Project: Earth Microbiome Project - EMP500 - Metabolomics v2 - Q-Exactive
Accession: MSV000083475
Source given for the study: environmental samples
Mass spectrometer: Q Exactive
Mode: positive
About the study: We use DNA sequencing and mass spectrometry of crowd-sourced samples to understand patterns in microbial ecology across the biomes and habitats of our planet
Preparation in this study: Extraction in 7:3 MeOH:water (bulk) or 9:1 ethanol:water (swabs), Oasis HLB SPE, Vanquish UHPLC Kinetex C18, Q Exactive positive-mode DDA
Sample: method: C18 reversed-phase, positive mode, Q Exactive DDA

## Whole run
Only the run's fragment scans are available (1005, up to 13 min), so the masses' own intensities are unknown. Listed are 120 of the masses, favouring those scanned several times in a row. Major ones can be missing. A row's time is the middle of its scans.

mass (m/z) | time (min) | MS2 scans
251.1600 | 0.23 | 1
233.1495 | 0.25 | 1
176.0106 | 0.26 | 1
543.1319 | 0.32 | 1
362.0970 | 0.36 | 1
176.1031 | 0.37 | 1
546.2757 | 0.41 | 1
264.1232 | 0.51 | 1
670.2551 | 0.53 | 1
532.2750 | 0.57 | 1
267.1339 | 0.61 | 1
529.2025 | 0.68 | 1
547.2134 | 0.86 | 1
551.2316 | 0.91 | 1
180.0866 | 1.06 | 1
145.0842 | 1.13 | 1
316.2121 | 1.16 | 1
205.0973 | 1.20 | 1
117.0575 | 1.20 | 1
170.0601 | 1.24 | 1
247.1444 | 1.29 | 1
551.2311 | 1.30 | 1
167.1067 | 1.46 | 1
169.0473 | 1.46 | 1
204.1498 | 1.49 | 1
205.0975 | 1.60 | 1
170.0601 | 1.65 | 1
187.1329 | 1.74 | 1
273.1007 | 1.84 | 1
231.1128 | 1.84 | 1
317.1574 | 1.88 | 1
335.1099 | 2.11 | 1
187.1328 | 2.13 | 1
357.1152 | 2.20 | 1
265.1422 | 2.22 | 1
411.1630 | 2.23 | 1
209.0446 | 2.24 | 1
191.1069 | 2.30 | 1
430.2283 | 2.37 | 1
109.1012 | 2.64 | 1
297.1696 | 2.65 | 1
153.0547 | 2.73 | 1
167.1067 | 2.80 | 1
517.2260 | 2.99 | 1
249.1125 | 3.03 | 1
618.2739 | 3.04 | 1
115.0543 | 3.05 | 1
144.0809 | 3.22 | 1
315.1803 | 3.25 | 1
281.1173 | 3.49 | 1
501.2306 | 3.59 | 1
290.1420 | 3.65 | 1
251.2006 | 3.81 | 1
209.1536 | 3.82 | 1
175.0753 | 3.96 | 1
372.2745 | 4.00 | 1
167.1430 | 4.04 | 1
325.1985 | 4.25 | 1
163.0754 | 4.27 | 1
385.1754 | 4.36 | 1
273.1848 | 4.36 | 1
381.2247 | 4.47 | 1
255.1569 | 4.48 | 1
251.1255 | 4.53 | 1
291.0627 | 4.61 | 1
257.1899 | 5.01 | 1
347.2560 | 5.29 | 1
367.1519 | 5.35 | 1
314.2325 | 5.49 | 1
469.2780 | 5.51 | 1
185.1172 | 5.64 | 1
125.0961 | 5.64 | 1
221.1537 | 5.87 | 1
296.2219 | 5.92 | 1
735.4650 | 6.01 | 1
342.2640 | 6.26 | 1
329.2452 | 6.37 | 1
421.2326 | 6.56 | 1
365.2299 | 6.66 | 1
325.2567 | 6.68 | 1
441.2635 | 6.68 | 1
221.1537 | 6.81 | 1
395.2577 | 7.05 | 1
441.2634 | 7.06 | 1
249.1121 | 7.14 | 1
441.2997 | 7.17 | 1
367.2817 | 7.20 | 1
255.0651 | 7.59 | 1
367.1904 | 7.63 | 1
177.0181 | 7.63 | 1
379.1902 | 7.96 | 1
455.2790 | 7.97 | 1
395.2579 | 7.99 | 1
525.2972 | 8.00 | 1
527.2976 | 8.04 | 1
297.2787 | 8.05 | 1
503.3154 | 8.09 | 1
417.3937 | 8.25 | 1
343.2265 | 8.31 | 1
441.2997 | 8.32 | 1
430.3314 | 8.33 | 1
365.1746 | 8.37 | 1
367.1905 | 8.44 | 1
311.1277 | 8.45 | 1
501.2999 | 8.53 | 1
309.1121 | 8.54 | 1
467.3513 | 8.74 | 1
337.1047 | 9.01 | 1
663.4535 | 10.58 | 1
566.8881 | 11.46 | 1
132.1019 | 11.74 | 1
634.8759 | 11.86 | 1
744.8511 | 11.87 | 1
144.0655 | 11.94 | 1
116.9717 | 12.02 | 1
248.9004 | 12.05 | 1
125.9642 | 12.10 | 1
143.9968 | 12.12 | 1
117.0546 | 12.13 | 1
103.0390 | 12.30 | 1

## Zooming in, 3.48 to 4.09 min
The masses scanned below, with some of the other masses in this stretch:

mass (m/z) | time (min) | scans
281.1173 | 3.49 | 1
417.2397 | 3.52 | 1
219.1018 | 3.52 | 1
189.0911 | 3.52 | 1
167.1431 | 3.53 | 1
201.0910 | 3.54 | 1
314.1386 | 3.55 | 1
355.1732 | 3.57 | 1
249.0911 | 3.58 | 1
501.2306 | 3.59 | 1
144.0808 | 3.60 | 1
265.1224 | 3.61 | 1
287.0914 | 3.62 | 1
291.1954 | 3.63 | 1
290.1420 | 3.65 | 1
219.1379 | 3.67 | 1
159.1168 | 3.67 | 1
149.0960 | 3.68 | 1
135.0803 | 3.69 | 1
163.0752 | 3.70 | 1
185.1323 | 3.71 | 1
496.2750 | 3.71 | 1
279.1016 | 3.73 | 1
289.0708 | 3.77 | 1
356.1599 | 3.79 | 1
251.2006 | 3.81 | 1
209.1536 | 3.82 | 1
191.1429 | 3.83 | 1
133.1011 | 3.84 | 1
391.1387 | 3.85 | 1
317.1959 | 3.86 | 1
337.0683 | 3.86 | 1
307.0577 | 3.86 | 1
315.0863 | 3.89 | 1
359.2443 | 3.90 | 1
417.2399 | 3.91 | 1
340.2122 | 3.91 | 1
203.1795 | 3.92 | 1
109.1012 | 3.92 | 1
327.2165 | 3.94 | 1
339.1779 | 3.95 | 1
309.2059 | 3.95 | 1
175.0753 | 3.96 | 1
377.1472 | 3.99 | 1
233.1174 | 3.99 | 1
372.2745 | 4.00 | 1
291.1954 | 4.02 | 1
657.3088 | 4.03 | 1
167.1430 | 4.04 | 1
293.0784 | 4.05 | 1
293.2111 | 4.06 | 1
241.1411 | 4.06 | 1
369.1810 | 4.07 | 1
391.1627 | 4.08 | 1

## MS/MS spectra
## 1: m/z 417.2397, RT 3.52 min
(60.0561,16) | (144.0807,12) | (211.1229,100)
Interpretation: Likely formula C24H28N6O ([M+H]+, ion C24H29N6O+). Confidence 0.72.

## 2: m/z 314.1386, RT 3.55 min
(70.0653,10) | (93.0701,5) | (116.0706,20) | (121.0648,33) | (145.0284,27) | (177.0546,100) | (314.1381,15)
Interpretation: Fragment formulas: 177.0546 C10H9O3+, 145.0284 C9H5O2+, 121.0648 C8H9O+, 116.0706 C5H10NO2+, 93.0701 C7H9+, 70.0653 C4H8N+. [M+H]+ of C18H19NO4, probably feruloyltyramine, COc1cc(C=CC(=O)NCCc2ccc(O)cc2)ccc1O. Confidence 0.90.
Chance of each structure for C18H19NO4 [M+H]+: feruloyltyramine, COc1cc(C=CC(=O)NCCc2ccc(O)cc2)ccc1O 0.90 | none of these 0.10

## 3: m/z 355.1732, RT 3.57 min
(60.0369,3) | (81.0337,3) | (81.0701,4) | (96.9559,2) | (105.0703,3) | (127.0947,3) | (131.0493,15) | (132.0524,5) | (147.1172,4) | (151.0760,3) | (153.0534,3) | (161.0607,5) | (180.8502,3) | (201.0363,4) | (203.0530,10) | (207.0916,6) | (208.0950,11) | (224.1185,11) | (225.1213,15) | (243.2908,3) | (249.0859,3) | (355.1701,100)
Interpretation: Fragments with one fitting formula: 147.1172 C11H15+, 105.0703 C8H9+, 81.0701 C6H9+, 81.0337 C5H5O+.

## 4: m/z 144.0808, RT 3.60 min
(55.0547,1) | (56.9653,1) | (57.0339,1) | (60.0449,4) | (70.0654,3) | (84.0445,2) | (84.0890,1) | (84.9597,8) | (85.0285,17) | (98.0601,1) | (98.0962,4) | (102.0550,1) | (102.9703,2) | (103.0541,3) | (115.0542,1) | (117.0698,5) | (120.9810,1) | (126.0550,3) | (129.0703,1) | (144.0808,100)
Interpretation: Losses from the precursor: HCN to 117.0698. Tentative composition C10H10N+. This spectrum alone may not be enough to confirm it.

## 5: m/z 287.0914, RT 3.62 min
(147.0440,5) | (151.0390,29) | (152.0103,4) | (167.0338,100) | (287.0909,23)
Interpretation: Fragments: 167.0338 C8H7O4+, 151.0390 C8H7O3+. Tentatively Sakuranetin, COc1cc(O)c2c(c1)OC(c1ccc(O)cc1)CC2=O or a related isomer (C16H14O5, [M+H]+). Confidence 0.57.

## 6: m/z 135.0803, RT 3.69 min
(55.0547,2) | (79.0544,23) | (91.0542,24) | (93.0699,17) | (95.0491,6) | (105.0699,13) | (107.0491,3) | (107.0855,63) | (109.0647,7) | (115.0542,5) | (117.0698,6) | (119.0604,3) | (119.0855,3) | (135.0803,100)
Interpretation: Ion formula C9H11O+; adduct and structure open. Confidence 1.00.

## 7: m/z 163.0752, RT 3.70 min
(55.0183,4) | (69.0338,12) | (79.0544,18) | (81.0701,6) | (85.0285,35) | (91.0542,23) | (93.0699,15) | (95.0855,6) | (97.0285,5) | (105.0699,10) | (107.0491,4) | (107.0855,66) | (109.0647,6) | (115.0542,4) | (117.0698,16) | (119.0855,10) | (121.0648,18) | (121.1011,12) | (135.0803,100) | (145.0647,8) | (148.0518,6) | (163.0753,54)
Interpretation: Assigned ions: 135.0803 C9H11O+, 107.0855 C8H11+, 91.0542 C7H7+, 85.0285 C4H5O2+. Ion formula C10H11O2+; adduct and structure open. Confidence 1.00.

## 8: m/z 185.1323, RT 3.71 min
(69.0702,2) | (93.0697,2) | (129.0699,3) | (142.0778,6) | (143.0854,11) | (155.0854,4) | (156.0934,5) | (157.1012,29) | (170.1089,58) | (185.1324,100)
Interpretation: Fragment formulas: 157.1012 C12H13+, 155.0854 C12H11+, 143.0854 C11H11+. Ion formula C14H17+; adduct and structure open. Confidence 1.00.

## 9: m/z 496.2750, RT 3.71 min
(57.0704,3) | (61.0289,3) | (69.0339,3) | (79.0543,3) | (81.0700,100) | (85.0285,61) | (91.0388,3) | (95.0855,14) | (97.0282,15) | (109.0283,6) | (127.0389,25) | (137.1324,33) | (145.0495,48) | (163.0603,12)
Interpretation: Fragment formulas: 145.0495 C6H9O4+, 85.0285 C4H5O2+, 81.0700 C6H9+. Tentatively Jasminoside N, CC(C)=CCCC(C)=CCOC1OC(COC2OC(CO)C(O)C(O)C2O)C(O)C(O)C1O or a related isomer (C22H38O11, [M+NH4]+). Confidence 0.51.
Chance of each structure for C22H38O11 [M+NH4]+: Jasminoside N, CC(C)=CCCC(C)=CCOC1OC(COC2OC(CO)C(O)C(O)C2O)C(O)C(O)C1O 0.12 | C=CC(C)(CCC=C(C)C)OC1OC(CO)C(OC2OC(CO)C(O)C(O)C2O)C(O)C1O 0.09 | CC(C)=CCCC(C)=CCOC1OC(CO)C(OC2OC(CO)C(O)C(O)C2O)C(O)C1O 0.06 | C=CC(C)(CCC=C(C)C)OC1OC(COC2OC(CO)C(O)C(O)C2O)C(O)C(O)C1O (in silico) 0.03 | none of these 0.70

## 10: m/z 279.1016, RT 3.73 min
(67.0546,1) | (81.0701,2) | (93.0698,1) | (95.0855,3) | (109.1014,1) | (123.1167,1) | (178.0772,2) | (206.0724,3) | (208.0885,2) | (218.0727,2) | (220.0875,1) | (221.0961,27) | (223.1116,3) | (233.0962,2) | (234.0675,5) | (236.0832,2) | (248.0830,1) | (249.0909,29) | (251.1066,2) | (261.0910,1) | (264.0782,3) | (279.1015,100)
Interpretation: Fragments: 251.1066 C17H15O2+, 249.0909 C17H13O2+, 233.0962 C17H13O+, 223.1116 C16H15O+, 221.0961 C16H13O+, 81.0701 C6H9+. Ion formula C18H15O3+; adduct and structure open. Confidence 1.00.

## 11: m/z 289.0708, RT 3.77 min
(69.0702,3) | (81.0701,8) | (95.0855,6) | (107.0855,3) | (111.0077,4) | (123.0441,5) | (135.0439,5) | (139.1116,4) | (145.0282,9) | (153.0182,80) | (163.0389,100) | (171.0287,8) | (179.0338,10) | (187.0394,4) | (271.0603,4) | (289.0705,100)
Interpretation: Assigned product ions: 163.0389 C9H7O3+, 153.0182 C7H5O4+. Likely Eriodictyol, O=C1CC(c2ccc(O)c(O)c2)Oc2cc(O)cc(O)c21 or a close isomer (C15H12O6, [M+H]+). Confidence 0.87.
Chance of each structure for C15H12O6 [M+H]+: Eriodictyol, O=C1CC(c2ccc(O)c(O)c2)Oc2cc(O)cc(O)c21 0.46 | 2',3,4,4',6'-pentahydroxychalcone, O=C(C=Cc1ccc(O)c(O)c1)c1c(O)cc(O)cc1O 0.22 | none of these 0.32

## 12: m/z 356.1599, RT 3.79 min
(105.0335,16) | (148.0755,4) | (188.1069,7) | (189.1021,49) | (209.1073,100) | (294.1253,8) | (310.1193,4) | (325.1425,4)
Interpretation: Ranked ion formulas (unconfirmed): C19H22N3O4+, score 0.25.

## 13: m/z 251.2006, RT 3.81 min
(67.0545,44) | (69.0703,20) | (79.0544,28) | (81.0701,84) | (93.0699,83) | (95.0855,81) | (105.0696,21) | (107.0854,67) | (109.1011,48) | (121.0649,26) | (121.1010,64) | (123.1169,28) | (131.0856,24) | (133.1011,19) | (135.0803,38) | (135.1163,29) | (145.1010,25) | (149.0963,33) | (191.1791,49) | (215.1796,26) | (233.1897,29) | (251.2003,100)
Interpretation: Fragments: 93.0699 C7H9+, 81.0701 C6H9+. Likely formula C16H26O2 ([M+H]+, ion C16H27O2+). Confidence 0.70.

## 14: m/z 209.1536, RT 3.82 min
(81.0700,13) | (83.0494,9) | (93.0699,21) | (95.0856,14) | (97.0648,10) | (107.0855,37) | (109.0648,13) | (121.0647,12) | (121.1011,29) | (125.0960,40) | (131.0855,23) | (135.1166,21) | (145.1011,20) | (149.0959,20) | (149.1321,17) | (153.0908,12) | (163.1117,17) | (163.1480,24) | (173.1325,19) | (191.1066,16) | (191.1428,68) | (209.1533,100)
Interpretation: Assigned product ions: 191.1428 C13H19O+, 125.0960 C8H13O+. Ion formula C13H21O2+; adduct and structure open. Confidence 1.00.

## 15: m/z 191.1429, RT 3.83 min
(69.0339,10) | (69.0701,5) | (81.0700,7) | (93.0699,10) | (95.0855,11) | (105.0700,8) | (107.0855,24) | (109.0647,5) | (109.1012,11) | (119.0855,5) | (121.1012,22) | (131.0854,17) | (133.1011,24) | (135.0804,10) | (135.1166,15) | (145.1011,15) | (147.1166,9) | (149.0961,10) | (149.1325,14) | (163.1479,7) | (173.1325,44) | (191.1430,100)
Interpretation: Fragments: 173.1325 C13H17+, 133.1011 C10H13+, 121.1012 C9H13+, 107.0855 C8H11+. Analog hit: b-Caryophyllene oxide | C=C1CCC2OC2(C)CCC2C1CC2(C)C | [M+H]+ | delta -30.0470 | -C2H6. Likely C13H18O, observed as [M+H]+. The formula is firmer than the structure.

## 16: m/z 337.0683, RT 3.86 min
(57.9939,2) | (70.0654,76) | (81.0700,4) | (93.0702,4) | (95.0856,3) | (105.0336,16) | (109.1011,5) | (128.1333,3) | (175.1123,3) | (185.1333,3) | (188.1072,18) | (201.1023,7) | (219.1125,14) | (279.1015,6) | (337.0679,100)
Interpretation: Fragments with one fitting formula: 109.1011 C8H13+, 93.0702 C7H9+, 70.0654 C4H8N+. Ranked ion formulas (unconfirmed): C15H17N2O3S2+, score 0.22.

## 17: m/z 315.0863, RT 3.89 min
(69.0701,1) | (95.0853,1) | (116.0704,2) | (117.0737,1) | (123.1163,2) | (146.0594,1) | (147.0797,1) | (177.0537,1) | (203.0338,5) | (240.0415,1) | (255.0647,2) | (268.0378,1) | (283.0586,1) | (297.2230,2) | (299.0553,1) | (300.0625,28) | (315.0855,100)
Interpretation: Fragment formulas: 255.0647 C15H11O4+, 203.0338 C11H7O4+. Likely formula C17H14O6 ([M+H]+, ion C17H15O6+). Confidence 0.90.

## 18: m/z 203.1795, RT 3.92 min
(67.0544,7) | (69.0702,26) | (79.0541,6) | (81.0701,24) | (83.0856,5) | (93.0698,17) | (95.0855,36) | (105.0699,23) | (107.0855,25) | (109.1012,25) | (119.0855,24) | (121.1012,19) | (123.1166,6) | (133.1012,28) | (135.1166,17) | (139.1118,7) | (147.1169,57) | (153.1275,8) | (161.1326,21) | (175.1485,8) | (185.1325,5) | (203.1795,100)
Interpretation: Fragment formulas: 147.1169 C11H15+, 133.1012 C10H13+, 109.1012 C8H13+, 107.0855 C8H11+, 95.0855 C7H11+, 69.0702 C5H9+. Ion formula C15H23+; adduct and structure open. Confidence 1.00.

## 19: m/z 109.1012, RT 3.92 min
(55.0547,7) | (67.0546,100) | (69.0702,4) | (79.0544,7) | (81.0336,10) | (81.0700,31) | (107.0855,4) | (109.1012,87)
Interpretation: Fragment formulas: 81.0700 C6H9+, 67.0546 C5H7+. Ion formula C8H13+; adduct and structure open. May be an in-source fragment. Confidence 1.00.

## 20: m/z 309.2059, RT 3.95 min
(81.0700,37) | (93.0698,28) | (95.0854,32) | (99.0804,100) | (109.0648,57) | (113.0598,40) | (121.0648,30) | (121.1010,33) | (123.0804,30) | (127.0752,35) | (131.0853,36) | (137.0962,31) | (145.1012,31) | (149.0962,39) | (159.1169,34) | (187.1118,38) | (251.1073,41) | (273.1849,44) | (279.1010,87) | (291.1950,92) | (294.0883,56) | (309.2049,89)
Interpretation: Fragment formulas: 291.1950 C18H27O3+, 273.1849 C18H25O2+, 109.0648 C7H9O+, 99.0804 C6H11O+. Ion formula C18H29O4+; adduct and structure open. Confidence 0.98.

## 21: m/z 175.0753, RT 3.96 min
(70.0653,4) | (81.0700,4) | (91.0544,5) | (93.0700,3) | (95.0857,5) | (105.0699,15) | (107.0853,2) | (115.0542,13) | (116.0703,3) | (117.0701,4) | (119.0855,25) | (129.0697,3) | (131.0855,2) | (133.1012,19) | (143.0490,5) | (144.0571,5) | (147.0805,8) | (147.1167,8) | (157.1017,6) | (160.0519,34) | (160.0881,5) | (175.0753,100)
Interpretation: Losses from the precursor: CO to 147.0805, CH4O to 143.0490, C2H4O2 to 115.0542. Fragments with one fitting formula: 119.0855 C9H11+, 115.0542 C9H7+, 105.0699 C8H9+, 95.0857 C7H11+, 91.0544 C7H7+.

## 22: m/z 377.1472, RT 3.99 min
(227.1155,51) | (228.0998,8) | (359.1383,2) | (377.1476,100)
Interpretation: Peaks explained: 228.0998 C12H15NNaO2+, 227.1155 C12H16N2NaO+. Tentative composition C20H22N2NaO4+. Confidence 0.73.

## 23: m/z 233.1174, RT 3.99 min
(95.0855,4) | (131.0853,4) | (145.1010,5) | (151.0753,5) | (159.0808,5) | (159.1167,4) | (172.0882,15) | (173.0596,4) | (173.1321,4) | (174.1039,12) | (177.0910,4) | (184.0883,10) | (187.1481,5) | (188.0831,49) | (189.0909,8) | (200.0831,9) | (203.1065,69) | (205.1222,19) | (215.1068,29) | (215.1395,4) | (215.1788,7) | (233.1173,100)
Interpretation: Fragments: 215.1068 C14H15O2+, 203.1065 C13H15O2+. Ion formula C14H17O3+; adduct and structure open. Confidence 1.00.

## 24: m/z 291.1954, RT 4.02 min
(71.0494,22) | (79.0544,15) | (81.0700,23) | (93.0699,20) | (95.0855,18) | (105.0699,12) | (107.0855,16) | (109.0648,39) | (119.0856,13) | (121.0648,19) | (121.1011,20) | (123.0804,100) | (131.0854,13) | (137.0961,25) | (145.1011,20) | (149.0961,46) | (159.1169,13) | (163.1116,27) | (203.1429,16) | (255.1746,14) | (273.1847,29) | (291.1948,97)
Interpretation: Assigned product ions: 273.1847 C18H25O2+, 163.1116 C11H15O+, 149.0961 C10H13O+, 137.0961 C9H13O+, 123.0804 C8H11O+, 109.0648 C7H9O+. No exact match. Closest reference: FA 18:3;O2 ([M+H-H2O]+ 293.2111), shifted by -2.0157 (-H2). That gives C18H27O3+. The link is tentative.

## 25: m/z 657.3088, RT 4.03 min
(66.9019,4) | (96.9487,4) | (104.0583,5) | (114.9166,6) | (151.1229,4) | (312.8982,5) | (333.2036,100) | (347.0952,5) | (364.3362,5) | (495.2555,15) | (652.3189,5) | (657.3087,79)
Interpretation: Losses from the precursor: C6H10O5 to 495.2555, C12H20O10 to 333.2036. Ranked ion formulas (unconfirmed): C35H44F3N4O3S+, score 0.08.

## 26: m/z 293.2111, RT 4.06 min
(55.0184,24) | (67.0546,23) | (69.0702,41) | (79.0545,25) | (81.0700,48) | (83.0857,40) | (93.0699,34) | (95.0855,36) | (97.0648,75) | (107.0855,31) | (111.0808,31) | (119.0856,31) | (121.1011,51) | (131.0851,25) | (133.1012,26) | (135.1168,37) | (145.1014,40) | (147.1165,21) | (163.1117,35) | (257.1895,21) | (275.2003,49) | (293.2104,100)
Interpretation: Assigned ions: 121.1011 C9H13+, 97.0648 C6H9O+. Ion formula C18H29O3+; adduct and structure open. Confidence 1.00.

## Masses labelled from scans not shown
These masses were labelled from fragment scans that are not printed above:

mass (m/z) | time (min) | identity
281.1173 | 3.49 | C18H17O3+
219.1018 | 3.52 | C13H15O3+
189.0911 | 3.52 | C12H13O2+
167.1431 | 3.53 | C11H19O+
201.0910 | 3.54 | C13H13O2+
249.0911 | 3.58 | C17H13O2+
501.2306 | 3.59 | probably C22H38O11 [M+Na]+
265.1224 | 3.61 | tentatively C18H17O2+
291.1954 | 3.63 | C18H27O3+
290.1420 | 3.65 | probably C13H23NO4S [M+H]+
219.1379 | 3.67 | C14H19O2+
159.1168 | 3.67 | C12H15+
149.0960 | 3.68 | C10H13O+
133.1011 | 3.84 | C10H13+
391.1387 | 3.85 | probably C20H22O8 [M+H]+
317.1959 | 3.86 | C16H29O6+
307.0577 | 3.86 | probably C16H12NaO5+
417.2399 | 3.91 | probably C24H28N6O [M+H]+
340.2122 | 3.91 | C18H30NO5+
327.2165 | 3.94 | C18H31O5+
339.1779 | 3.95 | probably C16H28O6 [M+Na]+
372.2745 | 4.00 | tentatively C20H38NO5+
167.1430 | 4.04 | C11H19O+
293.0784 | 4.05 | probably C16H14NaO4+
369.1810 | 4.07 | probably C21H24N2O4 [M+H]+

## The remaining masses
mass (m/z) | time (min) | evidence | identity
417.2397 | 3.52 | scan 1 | probably C24H28N6O [M+H]+
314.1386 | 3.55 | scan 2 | likely feruloyltyramine, C18H19NO4 [M+H]+
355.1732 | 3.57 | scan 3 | not assigned
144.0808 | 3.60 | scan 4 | tentatively C10H10N+
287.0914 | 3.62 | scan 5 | tentatively Sakuranetin or an isomer, C16H14O5 [M+H]+
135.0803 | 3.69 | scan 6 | C9H11O+
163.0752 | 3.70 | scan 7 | C10H11O2+
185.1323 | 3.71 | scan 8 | C14H17+
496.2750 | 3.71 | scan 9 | tentatively Jasminoside N or an isomer, C22H38O11 [M+NH4]+
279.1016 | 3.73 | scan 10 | C18H15O3+
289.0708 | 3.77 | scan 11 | likely Eriodictyol or an isomer, C15H12O6 [M+H]+
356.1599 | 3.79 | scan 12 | not assigned
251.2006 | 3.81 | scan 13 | probably C16H26O2 [M+H]+
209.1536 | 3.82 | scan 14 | C13H21O2+
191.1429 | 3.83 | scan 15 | probably C13H18O [M+H]+
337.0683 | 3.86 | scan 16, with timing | probably [M+Na]+ of the molecule that gives 315.0863 (C17H14O6)
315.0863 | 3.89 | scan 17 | probably C17H14O6 [M+H]+
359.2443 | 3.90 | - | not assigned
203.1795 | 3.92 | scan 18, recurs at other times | C15H23+ (perhaps background, or a peak's tail)
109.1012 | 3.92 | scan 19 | C8H13+
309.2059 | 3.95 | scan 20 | C18H29O4+
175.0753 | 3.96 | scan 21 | not assigned
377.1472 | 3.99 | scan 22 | tentatively C20H22N2NaO4+
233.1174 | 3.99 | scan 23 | C14H17O3+
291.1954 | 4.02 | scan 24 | C18H27O3+
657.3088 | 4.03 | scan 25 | not assigned
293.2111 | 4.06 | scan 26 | C18H29O3+
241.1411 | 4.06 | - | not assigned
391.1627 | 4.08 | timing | probably [M+Na]+ of the molecule that gives 369.1810 (C21H24N2O4)

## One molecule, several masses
- At 3.89 min, 2 masses probably come from one molecule, C17H14O6: 315.0863 [M+H]+ and 337.0683 [M+Na]+.
- At 4.07 min, 2 masses probably come from one molecule, C21H24N2O4: 369.1810 [M+H]+ and 391.1627 [M+Na]+.